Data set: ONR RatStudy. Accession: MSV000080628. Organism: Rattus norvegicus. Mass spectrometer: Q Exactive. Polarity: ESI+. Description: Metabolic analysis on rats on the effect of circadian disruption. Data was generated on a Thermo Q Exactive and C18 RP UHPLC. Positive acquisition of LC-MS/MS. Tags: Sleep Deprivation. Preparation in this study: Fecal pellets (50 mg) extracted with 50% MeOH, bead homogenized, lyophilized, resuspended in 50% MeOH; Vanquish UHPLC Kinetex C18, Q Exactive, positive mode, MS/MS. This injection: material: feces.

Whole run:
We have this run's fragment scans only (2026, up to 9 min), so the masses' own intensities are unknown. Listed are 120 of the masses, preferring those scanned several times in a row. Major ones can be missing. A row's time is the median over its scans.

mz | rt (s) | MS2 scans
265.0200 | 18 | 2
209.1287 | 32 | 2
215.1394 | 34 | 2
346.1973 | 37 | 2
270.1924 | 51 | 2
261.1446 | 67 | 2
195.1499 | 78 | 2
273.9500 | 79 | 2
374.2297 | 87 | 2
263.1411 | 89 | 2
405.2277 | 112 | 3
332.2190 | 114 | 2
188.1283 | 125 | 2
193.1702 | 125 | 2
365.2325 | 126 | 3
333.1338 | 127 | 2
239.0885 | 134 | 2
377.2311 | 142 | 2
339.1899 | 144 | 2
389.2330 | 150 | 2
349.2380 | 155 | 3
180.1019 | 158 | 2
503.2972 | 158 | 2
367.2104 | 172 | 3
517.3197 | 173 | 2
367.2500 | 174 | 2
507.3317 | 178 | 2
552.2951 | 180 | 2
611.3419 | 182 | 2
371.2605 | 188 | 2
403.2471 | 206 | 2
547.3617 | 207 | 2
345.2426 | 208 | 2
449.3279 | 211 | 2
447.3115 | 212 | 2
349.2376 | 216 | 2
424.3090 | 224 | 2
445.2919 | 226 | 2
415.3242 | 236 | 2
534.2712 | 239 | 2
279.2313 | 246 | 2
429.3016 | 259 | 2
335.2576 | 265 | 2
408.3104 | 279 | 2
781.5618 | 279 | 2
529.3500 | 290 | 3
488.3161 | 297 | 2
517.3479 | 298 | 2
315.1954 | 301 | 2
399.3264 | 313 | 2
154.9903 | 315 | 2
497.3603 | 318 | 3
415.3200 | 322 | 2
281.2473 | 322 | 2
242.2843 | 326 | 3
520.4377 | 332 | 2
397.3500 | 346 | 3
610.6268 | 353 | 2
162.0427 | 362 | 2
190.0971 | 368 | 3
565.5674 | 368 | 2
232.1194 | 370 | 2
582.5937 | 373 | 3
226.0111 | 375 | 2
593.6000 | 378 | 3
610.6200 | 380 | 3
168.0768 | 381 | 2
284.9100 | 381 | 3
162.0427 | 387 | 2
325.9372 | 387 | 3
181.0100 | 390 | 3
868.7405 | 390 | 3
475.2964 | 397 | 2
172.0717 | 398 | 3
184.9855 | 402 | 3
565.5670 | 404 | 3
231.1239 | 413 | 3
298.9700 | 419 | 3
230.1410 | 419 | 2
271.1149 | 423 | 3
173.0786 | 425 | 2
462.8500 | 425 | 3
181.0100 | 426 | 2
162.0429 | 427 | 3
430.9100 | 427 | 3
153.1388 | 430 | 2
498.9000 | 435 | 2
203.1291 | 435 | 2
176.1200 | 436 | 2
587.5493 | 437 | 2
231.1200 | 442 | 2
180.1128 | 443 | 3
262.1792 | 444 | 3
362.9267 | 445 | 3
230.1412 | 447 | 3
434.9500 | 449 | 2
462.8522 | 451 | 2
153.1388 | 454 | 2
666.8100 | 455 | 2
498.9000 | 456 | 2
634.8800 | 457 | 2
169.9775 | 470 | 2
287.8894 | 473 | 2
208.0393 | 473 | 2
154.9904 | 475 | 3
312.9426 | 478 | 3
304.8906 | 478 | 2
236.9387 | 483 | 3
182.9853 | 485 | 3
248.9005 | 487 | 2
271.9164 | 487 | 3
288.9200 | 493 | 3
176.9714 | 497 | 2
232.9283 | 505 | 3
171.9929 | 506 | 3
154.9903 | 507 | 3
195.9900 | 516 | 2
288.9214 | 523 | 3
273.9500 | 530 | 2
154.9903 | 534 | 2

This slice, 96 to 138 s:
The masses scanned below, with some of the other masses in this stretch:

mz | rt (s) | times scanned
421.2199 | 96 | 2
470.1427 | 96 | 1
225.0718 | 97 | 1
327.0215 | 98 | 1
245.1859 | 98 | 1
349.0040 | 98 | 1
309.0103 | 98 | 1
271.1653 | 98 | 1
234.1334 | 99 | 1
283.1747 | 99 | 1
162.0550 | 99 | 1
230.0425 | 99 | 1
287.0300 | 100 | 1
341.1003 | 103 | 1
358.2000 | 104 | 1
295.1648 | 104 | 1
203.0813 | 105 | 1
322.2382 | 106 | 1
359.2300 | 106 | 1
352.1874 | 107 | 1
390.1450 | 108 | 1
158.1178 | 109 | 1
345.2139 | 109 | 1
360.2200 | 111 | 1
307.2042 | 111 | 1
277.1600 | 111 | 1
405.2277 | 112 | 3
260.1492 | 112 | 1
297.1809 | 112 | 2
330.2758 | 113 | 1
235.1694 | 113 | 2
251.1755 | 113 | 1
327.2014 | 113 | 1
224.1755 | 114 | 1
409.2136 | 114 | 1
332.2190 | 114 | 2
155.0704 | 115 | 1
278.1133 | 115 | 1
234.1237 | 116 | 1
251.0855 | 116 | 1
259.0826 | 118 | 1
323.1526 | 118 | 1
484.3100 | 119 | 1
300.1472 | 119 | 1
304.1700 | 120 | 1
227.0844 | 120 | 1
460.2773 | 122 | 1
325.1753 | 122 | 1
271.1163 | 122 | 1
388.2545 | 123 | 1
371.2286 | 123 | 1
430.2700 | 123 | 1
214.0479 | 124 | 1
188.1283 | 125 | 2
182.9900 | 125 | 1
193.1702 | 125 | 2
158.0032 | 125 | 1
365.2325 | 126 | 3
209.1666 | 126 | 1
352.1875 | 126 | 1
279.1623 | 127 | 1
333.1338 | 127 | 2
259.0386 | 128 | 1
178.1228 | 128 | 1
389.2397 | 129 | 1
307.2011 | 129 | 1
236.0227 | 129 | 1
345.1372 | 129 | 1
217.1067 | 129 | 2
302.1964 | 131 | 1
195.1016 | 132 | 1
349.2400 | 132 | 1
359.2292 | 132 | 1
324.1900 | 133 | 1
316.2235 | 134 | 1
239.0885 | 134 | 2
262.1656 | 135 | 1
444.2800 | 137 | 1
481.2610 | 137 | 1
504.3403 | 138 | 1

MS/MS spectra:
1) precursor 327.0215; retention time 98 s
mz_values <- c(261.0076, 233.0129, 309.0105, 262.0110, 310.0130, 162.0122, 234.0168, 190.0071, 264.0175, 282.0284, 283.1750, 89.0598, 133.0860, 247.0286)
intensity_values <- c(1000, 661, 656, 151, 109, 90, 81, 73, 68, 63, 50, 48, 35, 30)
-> Tentatively Hirudonucleodisulfide b, CSc1c(C(O)CO)sc2nc3[nH]c(=O)[nH]c(=O)c3nc12 (C11H10N4O4S2, [M+H]+).
Assigned peaks: m/z 162.0122 C7H4N3S+ | m/z 233.0129 C9H5N4O2S+ | m/z 309.0105 C11H9N4O3S2+
Chance of each structure for C11H10N4O4S2 [M+H]+: Hirudonucleodisulfide b, CSc1c(C(O)CO)sc2nc3[nH]c(=O)[nH]c(=O)c3nc12 (0.68) | other (0.32)

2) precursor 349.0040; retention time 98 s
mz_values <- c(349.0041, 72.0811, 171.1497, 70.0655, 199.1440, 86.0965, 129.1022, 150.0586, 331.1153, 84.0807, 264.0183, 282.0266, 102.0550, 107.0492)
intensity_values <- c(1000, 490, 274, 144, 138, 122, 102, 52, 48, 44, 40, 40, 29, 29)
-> Elutes with scan 1, and the two masses fit one molecule, C11H10N4O4S2, as [M+H]+ there and [M+Na]+ here. That would make the ion C11H10N4NaO4S2+.

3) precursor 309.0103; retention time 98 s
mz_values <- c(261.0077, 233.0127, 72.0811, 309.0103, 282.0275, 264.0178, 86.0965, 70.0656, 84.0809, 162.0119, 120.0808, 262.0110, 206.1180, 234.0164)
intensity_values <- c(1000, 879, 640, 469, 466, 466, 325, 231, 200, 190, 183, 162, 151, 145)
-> Appears at about the same time as scan 1, and the two masses fit one molecule, C11H10N4O4S2, as [M+H]+ there and [M+H-H2O]+ here. Without that clue: Losses from the precursor: CH4S to 261.0077. By mass alone: 86.0965 C5H12N+, 84.0809 C5H10N+, 72.0811 C4H10N+, 70.0656 C4H8N+. Commonly read as 86.0965 (leucine or isoleucine immonium), 84.0809 (lysine or pipecolate immonium), 70.0656 (proline immonium), though other structures fit. No confident formula. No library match.

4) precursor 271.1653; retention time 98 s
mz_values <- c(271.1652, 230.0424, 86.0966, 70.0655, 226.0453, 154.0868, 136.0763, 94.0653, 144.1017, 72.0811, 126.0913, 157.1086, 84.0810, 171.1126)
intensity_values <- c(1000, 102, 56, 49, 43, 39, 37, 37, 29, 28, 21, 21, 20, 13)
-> Best ion formula, uncertain: C13H23N2O4+. Another ion of the same compound would help confirm this.
Assigned peaks: m/z 70.0655 C4H8N+ | m/z 72.0811 C4H10N+ | m/z 84.0810 C5H10N+ | m/z 86.0966 C5H12N+ | m/z 94.0653 C6H8N+ | m/z 126.0913 C7H12NO+ | m/z 136.0763 C8H10NO+ | m/z 144.1017 C7H14NO2+ | m/z 154.0868 C8H12NO2+ | m/z 171.1126 C8H15N2O2+ | m/z 271.1652 C13H23N2O4+ precursor

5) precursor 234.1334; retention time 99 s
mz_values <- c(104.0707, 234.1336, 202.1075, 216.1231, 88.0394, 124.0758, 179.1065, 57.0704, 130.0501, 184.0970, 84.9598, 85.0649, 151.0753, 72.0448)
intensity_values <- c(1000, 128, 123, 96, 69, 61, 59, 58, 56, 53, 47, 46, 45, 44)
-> Tentatively Methyl pantothenate, COC(=O)CCNC(=O)C(O)C(C)(C)CO (C10H19NO5, [M+H]+). Likely class: Carboxylic acids and derivatives.
Assigned peaks: m/z 57.0704 C4H9+ | m/z 72.0448 C3H6NO+ | m/z 85.0649 C5H9O+ | m/z 88.0394 C3H6NO2+ | m/z 104.0707 C4H10NO2+ | m/z 124.0758 C7H10NO+ | m/z 130.0501 C5H8NO3+ | m/z 151.0753 C9H11O2+ | m/z 184.0970 C9H14NO3+ | m/z 202.1075 C9H16NO4+ | m/z 216.1231 C10H18NO4+ | m/z 234.1336 C10H20NO5+ precursor
Chance of each structure for C10H19NO5 [M+H]+: Methyl pantothenate, COC(=O)CCNC(=O)C(O)C(C)(C)CO (0.55) | other (0.45)

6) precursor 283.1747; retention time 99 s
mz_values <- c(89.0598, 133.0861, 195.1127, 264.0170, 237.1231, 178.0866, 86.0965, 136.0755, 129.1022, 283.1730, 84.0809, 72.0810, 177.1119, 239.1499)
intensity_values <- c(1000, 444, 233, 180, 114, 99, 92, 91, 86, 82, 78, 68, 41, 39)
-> Tentatively Hexaethylene glycol, OCCOCCOCCOCCOCCOCCO (C12H26O7, [M+H]+).
Assigned peaks: m/z 89.0598 C4H9O2+ | m/z 133.0861 C6H13O3+ | m/z 177.1119 C8H17O4+ | m/z 283.1730 C12H27O7+ precursor
Chance of each structure for C12H26O7 [M+H]+: Hexaethylene glycol, OCCOCCOCCOCCOCCOCCO (0.56) | other (0.44)

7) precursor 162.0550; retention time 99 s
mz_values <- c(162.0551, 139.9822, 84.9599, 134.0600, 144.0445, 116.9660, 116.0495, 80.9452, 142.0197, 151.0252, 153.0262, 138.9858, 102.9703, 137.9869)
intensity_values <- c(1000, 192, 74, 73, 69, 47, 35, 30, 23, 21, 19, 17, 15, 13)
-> C9H8NO2+; most likely C9H7NO2 as [M+H]+. No structure assigned.

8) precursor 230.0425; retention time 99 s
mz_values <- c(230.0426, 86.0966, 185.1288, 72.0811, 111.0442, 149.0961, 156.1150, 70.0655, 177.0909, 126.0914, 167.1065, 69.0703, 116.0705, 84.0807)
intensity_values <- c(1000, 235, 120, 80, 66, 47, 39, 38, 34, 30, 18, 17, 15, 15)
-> Composition C10H9NNaO4+; not identified further. Another ion of the same compound would help confirm this.

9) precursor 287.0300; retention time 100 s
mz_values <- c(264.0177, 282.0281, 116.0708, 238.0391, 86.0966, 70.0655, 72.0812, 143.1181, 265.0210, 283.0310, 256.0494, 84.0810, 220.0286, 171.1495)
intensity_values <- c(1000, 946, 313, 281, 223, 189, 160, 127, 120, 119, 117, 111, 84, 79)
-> By mass alone: 86.0966 C5H12N+, 84.0810 C5H10N+, 72.0812 C4H10N+, 70.0655 C4H8N+. Commonly read as 86.0966 (leucine or isoleucine immonium), 70.0655 (proline immonium), though other structures fit. No confident formula. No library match.

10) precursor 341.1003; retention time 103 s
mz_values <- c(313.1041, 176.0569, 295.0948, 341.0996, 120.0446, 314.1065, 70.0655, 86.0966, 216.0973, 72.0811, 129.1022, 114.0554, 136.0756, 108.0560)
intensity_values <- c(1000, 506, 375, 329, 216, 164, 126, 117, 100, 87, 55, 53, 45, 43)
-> C15H13N6O4+; most likely C15H12N6O4 as [M+H]+. No structure assigned.
Assigned peaks: m/z 108.0560 C5H6N3+ | m/z 114.0554 C5H8NO2+ | m/z 120.0446 C7H6NO+ | m/z 176.0569 C7H6N5O+ | m/z 295.0948 C14H11N6O2+ | m/z 313.1041 C14H13N6O3+ | m/z 341.0996 C15H13N6O4+ precursor
Chance of each structure for C15H12N6O4 [M+H]+: Nc1nc2ncc(CN(C=O)c3ccc(C(=O)O)cc3)nc2c(=O)[nH]1 (0.44) | Nc1nc2ncc(CNc3ccc(C(=O)C(=O)O)cc3)nc2c(=O)[nH]1 (0.12) | Nc1nc2ncc(CNc3ccc(C(=O)OC=O)cc3)nc2c(=O)[nH]1 (in silico) (0.03) | other (0.41)

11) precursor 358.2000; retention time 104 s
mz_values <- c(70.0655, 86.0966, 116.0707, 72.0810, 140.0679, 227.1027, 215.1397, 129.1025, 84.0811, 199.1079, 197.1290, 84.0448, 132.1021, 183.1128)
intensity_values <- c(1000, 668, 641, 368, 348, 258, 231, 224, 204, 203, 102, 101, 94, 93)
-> C16H28N3O6+; most likely C16H27N3O6 as [M+H]+. No structure assigned. Likely class: Carboxylic acids and derivatives.
Assigned peaks: m/z 70.0655 C4H8N+ | m/z 72.0810 C4H10N+ | m/z 84.0448 C4H6NO+ | m/z 84.0811 C5H10N+ | m/z 86.0966 C5H12N+ | m/z 116.0707 C5H10NO2+ | m/z 129.1025 C6H13N2O+ | m/z 132.1021 C6H14NO2+ | m/z 183.1128 C9H15N2O2+ | m/z 197.1290 C10H17N2O2+ | m/z 199.1079 C9H15N2O3+ | m/z 215.1397 C10H19N2O3+ | m/z 227.1027 C10H15N2O4+
Chance of each structure for C16H27N3O6 [M+H]+: Glu-Leu-Pro, CC(C)CC(NC(=O)C(N)CCC(=O)O)C(=O)N1CCCC1C(=O)O (0.09) | Ile-Glu-Pro, CCC(C)C(N)C(=O)NC(CCC(=O)O)C(=O)N1CCCC1C(=O)O (0.05) | Leu-Glu-Pro, CC(C)CC(N)C(=O)NC(CCC(=O)O)C(=O)N1CCCC1C(=O)O (0.04) | Glu-Ile-Pro, CCC(C)C(NC(=O)C(N)CCC(=O)O)C(=O)N1CCCC1C(=O)O (0.03) | other (0.79)

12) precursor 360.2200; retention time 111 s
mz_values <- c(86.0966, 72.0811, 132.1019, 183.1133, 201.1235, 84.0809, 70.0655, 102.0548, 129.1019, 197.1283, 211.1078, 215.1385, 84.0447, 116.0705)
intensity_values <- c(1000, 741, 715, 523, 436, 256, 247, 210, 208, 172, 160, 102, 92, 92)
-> By mass alone: 116.0705 C5H10NO2+, 102.0548 C4H8NO2+, 86.0966 C5H12N+, 84.0809 C5H10N+, 84.0447 C4H6NO+, 72.0811 C4H10N+, 70.0655 C4H8N+. Commonly read as 86.0966 (leucine or isoleucine immonium), 84.0809 (lysine or pipecolate immonium), 70.0655 (proline immonium), though other structures fit. No confident formula. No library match.

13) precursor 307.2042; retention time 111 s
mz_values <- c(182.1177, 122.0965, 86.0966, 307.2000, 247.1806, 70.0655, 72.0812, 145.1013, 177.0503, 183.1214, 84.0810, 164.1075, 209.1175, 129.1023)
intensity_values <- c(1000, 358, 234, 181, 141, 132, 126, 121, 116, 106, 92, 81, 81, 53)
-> Best ion formula, uncertain: C17H27N2O3+.
Assigned peaks: m/z 70.0655 C4H8N+ | m/z 72.0812 C4H10N+ | m/z 84.0810 C5H10N+ | m/z 86.0966 C5H12N+ | m/z 122.0965 C8H12N+ | m/z 129.1023 C6H13N2O+ | m/z 145.1013 C11H13+ | m/z 164.1075 C10H14NO+ | m/z 182.1177 C10H16NO2+ | m/z 209.1175 C12H17O3+ | m/z 247.1806 C15H23N2O+ | m/z 307.2000 C17H27N2O3+ precursor

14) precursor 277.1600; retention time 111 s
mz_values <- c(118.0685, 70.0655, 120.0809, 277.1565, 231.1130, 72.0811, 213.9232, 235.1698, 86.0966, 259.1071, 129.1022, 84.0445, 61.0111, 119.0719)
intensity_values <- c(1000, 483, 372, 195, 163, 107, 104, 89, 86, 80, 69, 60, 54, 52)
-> Best ion formula, uncertain: C12H25N2O3S+.
Assigned peaks: m/z 61.0111 C2H5S+ | m/z 70.0655 C4H8N+ | m/z 72.0811 C4H10N+ | m/z 84.0445 C4H6NO+ | m/z 86.0966 C5H12N+ | m/z 118.0685 C5H12NS+ | m/z 120.0809 C8H10N+ | m/z 129.1022 C6H13N2O+ | m/z 277.1565 C12H25N2O3S+ precursor

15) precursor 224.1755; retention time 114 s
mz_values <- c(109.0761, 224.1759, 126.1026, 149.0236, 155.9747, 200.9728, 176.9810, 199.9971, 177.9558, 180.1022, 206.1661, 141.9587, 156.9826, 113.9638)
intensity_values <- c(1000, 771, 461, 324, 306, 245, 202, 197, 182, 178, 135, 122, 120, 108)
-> C12H22N3O+; most likely C12H21N3O as [M+H]+. No structure assigned.

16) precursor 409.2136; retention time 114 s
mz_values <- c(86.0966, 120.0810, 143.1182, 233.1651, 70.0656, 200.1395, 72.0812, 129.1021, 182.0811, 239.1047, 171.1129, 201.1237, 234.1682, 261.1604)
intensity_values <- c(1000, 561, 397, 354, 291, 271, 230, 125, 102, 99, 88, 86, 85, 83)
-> By mass alone: 120.0810 C8H10N+, 86.0966 C5H12N+, 72.0812 C4H10N+, 70.0656 C4H8N+. Commonly read as 120.0810 (phenylalanine immonium), 86.0966 (leucine or isoleucine immonium), 70.0656 (proline immonium), though other structures fit. No confident formula. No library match.

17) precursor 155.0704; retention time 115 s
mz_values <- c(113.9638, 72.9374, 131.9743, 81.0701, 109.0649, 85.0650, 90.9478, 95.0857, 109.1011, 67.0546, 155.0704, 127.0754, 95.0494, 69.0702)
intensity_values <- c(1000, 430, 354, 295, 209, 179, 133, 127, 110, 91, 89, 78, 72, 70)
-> Composition C8H11O3+; not identified further. Possibly formed in the source. Much of the strong signal is not assigned to this ion.

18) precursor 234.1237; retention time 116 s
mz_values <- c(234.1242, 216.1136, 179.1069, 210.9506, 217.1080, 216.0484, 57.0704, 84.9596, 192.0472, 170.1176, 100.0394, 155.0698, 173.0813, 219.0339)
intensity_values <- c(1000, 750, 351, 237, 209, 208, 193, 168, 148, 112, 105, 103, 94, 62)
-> C12H16N3O2+; most likely C12H15N3O2 as [M+H]+. No structure assigned.
Assigned peaks: m/z 57.0704 C4H9+ | m/z 100.0394 C4H6NO2+ | m/z 155.0698 C6H9N3O2+• | m/z 179.1069 C11H15O2+ | m/z 216.1136 C12H14N3O+ | m/z 234.1242 C12H16N3O2+ precursor

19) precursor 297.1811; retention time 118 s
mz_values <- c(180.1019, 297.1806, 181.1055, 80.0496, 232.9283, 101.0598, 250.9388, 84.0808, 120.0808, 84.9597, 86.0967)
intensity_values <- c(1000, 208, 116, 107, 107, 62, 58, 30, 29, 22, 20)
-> Best ion formula, uncertain: C15H25N2O4+. A better scan would help confirm this.
Assigned peaks: m/z 80.0496 C5H6N+ | m/z 101.0598 C5H9O2+ | m/z 180.1019 C10H14NO2+ | m/z 297.1806 C15H25N2O4+ precursor

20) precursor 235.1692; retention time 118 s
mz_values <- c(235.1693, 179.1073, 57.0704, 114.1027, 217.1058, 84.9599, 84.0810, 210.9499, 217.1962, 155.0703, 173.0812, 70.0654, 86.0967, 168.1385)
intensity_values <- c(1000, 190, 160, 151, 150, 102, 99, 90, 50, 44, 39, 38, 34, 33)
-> Losses from the precursor: C4H8 to 179.1073. By mass alone: 86.0967 C5H12N+, 84.0810 C5H10N+, 70.0654 C4H8N+, 57.0704 C4H9+. Commonly read as 86.0967 (leucine or isoleucine immonium), 84.0810 (lysine or pipecolate immonium), 70.0654 (proline immonium), though other structures fit. No confident formula. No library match.

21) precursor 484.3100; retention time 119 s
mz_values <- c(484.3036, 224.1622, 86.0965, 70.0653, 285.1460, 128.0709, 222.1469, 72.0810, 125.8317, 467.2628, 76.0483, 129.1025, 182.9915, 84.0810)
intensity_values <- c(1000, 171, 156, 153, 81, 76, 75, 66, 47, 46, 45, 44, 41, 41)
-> By mass alone: 86.0965 C5H12N+, 84.0810 C5H10N+, 72.0810 C4H10N+, 70.0653 C4H8N+. Commonly read as 86.0965 (leucine or isoleucine immonium), 84.0810 (lysine or pipecolate immonium), 70.0653 (proline immonium), though other structures fit. No confident formula. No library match.

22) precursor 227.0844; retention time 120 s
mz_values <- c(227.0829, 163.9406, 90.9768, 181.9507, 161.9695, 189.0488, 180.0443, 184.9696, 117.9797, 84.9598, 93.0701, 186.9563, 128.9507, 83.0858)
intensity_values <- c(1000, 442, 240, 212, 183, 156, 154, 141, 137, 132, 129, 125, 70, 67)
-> By mass alone: 93.0701 C7H9+, 83.0858 C6H11+. No confident formula. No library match.

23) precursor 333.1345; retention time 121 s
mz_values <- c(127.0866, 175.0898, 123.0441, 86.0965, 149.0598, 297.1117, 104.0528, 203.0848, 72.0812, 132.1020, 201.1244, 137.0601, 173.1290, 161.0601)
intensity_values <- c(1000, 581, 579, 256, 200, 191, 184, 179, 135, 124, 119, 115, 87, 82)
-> By mass alone: 86.0965 C5H12N+, 72.0812 C4H10N+. Commonly read as 86.0965 (leucine or isoleucine immonium), though other structures fit. No confident formula. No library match.

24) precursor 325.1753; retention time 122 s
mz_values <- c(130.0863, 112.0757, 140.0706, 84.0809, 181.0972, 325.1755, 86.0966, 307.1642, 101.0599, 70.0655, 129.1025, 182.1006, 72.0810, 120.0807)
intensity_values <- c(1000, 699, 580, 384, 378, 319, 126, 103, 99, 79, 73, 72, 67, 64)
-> Best ion formula, uncertain: C16H25N2O5+.
Assigned peaks: m/z 70.0655 C4H8N+ | m/z 72.0810 C4H10N+ | m/z 84.0809 C5H10N+ | m/z 86.0966 C5H12N+ | m/z 101.0599 C5H9O2+ | m/z 112.0757 C6H10NO+ | m/z 120.0807 C8H10N+ | m/z 129.1025 C6H13N2O+ | m/z 130.0863 C6H12NO2+ | m/z 140.0706 C7H10NO2+ | m/z 181.0972 C9H13N2O2+ | m/z 307.1642 C16H23N2O4+ | m/z 325.1755 C16H25N2O5+ precursor

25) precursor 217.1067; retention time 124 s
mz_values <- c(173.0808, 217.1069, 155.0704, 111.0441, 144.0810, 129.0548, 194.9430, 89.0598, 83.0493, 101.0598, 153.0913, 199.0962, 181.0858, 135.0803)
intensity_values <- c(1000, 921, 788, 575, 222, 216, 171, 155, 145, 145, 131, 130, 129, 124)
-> Losses from the precursor: H2O to 199.0962, 2 H2O to 181.0858, CH2O2 + H2O to 153.0913. By mass alone: 144.0810 C10H10N+, 89.0598 C4H9O2+. Commonly read as 89.0598 (polyethylene glycol unit), though other structures fit. No confident formula. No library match.

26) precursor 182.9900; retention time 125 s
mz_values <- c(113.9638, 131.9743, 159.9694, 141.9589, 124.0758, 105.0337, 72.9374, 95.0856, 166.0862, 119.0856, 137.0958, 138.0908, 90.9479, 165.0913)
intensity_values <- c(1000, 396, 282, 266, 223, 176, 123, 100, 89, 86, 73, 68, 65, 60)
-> Reads as inorganic or metal-containing ion.

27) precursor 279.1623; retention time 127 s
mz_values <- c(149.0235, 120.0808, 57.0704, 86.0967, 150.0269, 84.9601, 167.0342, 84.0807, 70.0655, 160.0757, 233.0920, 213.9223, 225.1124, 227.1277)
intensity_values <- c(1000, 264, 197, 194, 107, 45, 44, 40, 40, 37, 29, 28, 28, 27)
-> By mass alone: 120.0808 C8H10N+, 86.0967 C5H12N+, 57.0704 C4H9+. Commonly read as 120.0808 (phenylalanine immonium), 86.0967 (leucine or isoleucine immonium), though other structures fit. No confident formula. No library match.

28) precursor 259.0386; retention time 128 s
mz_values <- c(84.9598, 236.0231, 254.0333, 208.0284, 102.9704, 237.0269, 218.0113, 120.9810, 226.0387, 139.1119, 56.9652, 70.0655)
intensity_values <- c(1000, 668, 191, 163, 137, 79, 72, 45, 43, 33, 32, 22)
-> Reads as calcium adduct ion (CaC11H11N2O3+).

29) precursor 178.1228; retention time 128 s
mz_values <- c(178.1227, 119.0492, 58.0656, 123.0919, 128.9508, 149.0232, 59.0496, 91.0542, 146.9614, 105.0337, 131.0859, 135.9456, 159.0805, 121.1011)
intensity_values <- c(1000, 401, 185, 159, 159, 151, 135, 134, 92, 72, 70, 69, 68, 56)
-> Tentatively trimethyl(phenacyl)azanium, C[N+](C)(C)CC(=O)c1ccccc1 (C11H16NO, [M]+).
Assigned peaks: m/z 58.0656 C3H8N+ | m/z 59.0496 C3H7O+ | m/z 91.0542 C7H7+ | m/z 105.0337 C7H5O+ | m/z 119.0492 C8H7O+ | m/z 121.1011 C9H13+ | m/z 131.0859 C10H11+ | m/z 178.1227 C11H16NO+ precursor
Chance of each structure for C11H16NO [M]+: trimethyl(phenacyl)azanium, C[N+](C)(C)CC(=O)c1ccccc1 (0.59) | other (0.41)

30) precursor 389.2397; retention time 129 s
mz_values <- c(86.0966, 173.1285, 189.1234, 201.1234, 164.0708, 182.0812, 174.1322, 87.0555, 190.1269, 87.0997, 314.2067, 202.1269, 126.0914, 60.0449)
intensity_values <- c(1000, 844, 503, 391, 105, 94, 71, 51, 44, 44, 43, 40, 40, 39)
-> C17H33N4O6+; most likely C17H32N4O6 as [M+H]+. No structure assigned. Likely class: Polypeptides.
Assigned peaks: m/z 86.0966 C5H12N+ | m/z 87.0555 C3H7N2O+ | m/z 164.0708 C9H10NO2+ | m/z 173.1285 C8H17N2O2+ | m/z 182.0812 C9H12NO3+ | m/z 189.1234 C8H17N2O3+ | m/z 201.1234 C9H17N2O3+ | m/z 314.2067 C15H28N3O4+
Chance of each structure for C17H32N4O6 [M+H]+: CC(C)CC(NC(=O)C(N)CO)C(=O)NC(CC(C)C)C(=O)NCC(=O)O (in silico) (0.12) | CCC(C)C(NC(=O)C(N)CO)C(=O)NC(CC(C)C)C(=O)NCC(=O)O (in silico) (0.03) | other (0.85)

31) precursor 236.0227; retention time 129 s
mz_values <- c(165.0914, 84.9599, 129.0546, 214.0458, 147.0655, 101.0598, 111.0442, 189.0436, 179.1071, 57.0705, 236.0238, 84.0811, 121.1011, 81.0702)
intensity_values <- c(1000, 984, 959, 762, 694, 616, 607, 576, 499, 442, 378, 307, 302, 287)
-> By mass alone: 84.0811 C5H10N+, 81.0702 C6H9+, 57.0705 C4H9+. Commonly read as 84.0811 (lysine or pipecolate immonium), though other structures fit. No confident formula. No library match.

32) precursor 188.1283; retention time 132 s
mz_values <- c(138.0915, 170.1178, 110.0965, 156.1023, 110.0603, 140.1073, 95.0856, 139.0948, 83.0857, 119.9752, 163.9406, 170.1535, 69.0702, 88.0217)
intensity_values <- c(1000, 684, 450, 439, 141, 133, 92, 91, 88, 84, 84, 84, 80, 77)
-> C9H18NO3+; most likely C9H17NO3 as [M+H]+. No structure assigned.
Assigned peaks: m/z 69.0702 C5H9+ | m/z 83.0857 C6H11+ | m/z 95.0856 C7H11+ | m/z 110.0603 C6H8NO+ | m/z 110.0965 C7H12N+ | m/z 138.0915 C8H12NO+ | m/z 140.1073 C8H14NO+ | m/z 156.1023 C8H14NO2+ | m/z 170.1178 C9H16NO2+

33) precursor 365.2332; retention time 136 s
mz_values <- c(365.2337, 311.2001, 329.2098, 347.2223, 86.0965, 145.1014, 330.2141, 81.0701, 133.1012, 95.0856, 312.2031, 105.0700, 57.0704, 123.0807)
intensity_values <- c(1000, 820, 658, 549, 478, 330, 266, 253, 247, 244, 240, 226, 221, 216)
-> Losses from the precursor: H2O to 347.2223, 3 H2O to 311.2001. By mass alone: 145.1014 C11H13+, 133.1012 C10H13+, 105.0700 C8H9+, 95.0856 C7H11+, 86.0965 C5H12N+, 81.0701 C6H9+, 57.0704 C4H9+. Commonly read as 86.0965 (leucine or isoleucine immonium), though other structures fit. No confident formula. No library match.

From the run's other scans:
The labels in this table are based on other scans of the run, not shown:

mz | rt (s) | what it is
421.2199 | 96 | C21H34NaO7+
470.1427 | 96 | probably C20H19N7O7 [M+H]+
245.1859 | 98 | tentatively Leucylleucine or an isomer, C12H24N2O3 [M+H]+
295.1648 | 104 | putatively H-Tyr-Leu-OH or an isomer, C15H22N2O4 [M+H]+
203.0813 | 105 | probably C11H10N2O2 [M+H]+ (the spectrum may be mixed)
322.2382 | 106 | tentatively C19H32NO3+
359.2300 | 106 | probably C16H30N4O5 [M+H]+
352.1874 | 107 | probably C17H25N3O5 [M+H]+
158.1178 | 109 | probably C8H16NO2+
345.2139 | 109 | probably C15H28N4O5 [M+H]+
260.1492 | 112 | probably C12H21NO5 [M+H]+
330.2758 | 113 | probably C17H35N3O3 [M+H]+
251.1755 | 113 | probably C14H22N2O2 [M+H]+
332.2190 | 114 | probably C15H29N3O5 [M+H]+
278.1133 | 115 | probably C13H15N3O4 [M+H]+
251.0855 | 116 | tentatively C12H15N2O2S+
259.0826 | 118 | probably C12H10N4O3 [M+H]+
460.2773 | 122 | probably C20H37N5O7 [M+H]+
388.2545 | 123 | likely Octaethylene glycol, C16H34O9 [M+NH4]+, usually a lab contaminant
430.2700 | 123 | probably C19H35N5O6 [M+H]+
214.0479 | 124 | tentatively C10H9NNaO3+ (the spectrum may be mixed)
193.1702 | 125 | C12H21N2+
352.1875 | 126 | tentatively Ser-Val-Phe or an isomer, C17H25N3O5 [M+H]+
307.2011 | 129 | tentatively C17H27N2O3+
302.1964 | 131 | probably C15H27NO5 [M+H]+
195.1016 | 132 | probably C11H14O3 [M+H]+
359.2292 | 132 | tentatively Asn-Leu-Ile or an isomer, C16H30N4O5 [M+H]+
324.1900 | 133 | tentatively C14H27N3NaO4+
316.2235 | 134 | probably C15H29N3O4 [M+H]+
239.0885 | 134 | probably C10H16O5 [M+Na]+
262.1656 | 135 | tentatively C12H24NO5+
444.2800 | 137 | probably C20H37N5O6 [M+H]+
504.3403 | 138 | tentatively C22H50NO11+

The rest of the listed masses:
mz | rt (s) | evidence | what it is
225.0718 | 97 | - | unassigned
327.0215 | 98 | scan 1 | tentatively Hirudonucleodisulfide b, C11H10N4O4S2 [M+H]+
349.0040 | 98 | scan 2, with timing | probably [M+Na]+ of the molecule that gives 327.0215 (tentatively Hirudonucleodisulfide b)
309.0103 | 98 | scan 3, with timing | probably [M+H-H2O]+ of the molecule that gives 327.0215 (tentatively Hirudonucleodisulfide b)
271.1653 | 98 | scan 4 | tentatively C13H23N2O4+
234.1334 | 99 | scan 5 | tentatively Methyl pantothenate, C10H19NO5 [M+H]+
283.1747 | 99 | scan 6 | tentatively Hexaethylene glycol, C12H26O7 [M+H]+, usually a lab contaminant
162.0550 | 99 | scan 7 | probably C9H7NO2 [M+H]+
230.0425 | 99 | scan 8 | probably C10H9NNaO4+
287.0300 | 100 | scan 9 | unassigned
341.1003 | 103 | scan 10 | probably C15H12N6O4 [M+H]+
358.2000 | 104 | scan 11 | probably C16H27N3O6 [M+H]+
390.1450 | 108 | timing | probably [M+K]+ of the molecule that gives 352.1874 (C17H25N3O5)
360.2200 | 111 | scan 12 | unassigned
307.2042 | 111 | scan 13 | tentatively C17H27N2O3+
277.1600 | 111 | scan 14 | tentatively C12H25N2O3S+
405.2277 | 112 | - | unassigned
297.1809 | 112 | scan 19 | tentatively C15H25N2O4+
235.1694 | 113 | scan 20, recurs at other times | unassigned (perhaps background, or a peak's tail)
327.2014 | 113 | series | probably a PEG-type polymer or detergent, in a series 44.026 Da apart in neutral mass
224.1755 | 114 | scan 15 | probably C12H21N3O [M+H]+
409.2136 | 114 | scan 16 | unassigned
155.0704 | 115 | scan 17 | probably C8H11O3+ (the spectrum may be mixed)
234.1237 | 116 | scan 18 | probably C12H15N3O2 [M+H]+
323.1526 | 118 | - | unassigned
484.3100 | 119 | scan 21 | unassigned
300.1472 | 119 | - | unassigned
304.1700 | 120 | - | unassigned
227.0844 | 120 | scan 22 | unassigned
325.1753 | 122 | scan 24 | tentatively C16H25N2O5+
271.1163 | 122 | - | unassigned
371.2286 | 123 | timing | probably [M+H]+ of the molecule that gives 388.2545 (likely Octaethylene glycol), usually a lab contaminant
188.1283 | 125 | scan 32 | probably C9H17NO3 [M+H]+
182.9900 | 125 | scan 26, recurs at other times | probably an inorganic or metal-containing ion (perhaps background, or a peak's tail)
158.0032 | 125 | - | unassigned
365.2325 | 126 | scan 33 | unassigned
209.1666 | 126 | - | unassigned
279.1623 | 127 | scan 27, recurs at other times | unassigned (perhaps background, or a peak's tail)
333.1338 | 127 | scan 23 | unassigned
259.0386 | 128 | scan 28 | probably a calcium adduct ion
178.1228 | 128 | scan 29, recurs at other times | tentatively trimethyl(phenacyl)azanium, C11H16NO [M]+ (perhaps background, or a peak's tail)
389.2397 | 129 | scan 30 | probably C17H32N4O6 [M+H]+
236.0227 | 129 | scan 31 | unassigned
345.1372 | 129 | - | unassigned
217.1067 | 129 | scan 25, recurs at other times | unassigned (perhaps background, or a peak's tail)
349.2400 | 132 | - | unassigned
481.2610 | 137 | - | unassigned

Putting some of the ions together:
- At 98 s, 3 masses probably come from one molecule, tentatively Hirudonucleodisulfide b (C11H10N4O4S2): 327.0215 [M+H]+, 349.0040 [M+Na]+ and 309.0103 [M+H-H2O]+.
- At 107 s, 2 masses probably come from one molecule, C17H25N3O5: 352.1874 [M+H]+ and 390.1450 [M+K]+.
- At 123 s, 2 masses probably come from one molecule, likely Octaethylene glycol (C16H34O9), usually a lab contaminant: 388.2545 [M+NH4]+ and 371.2286 [M+H]+.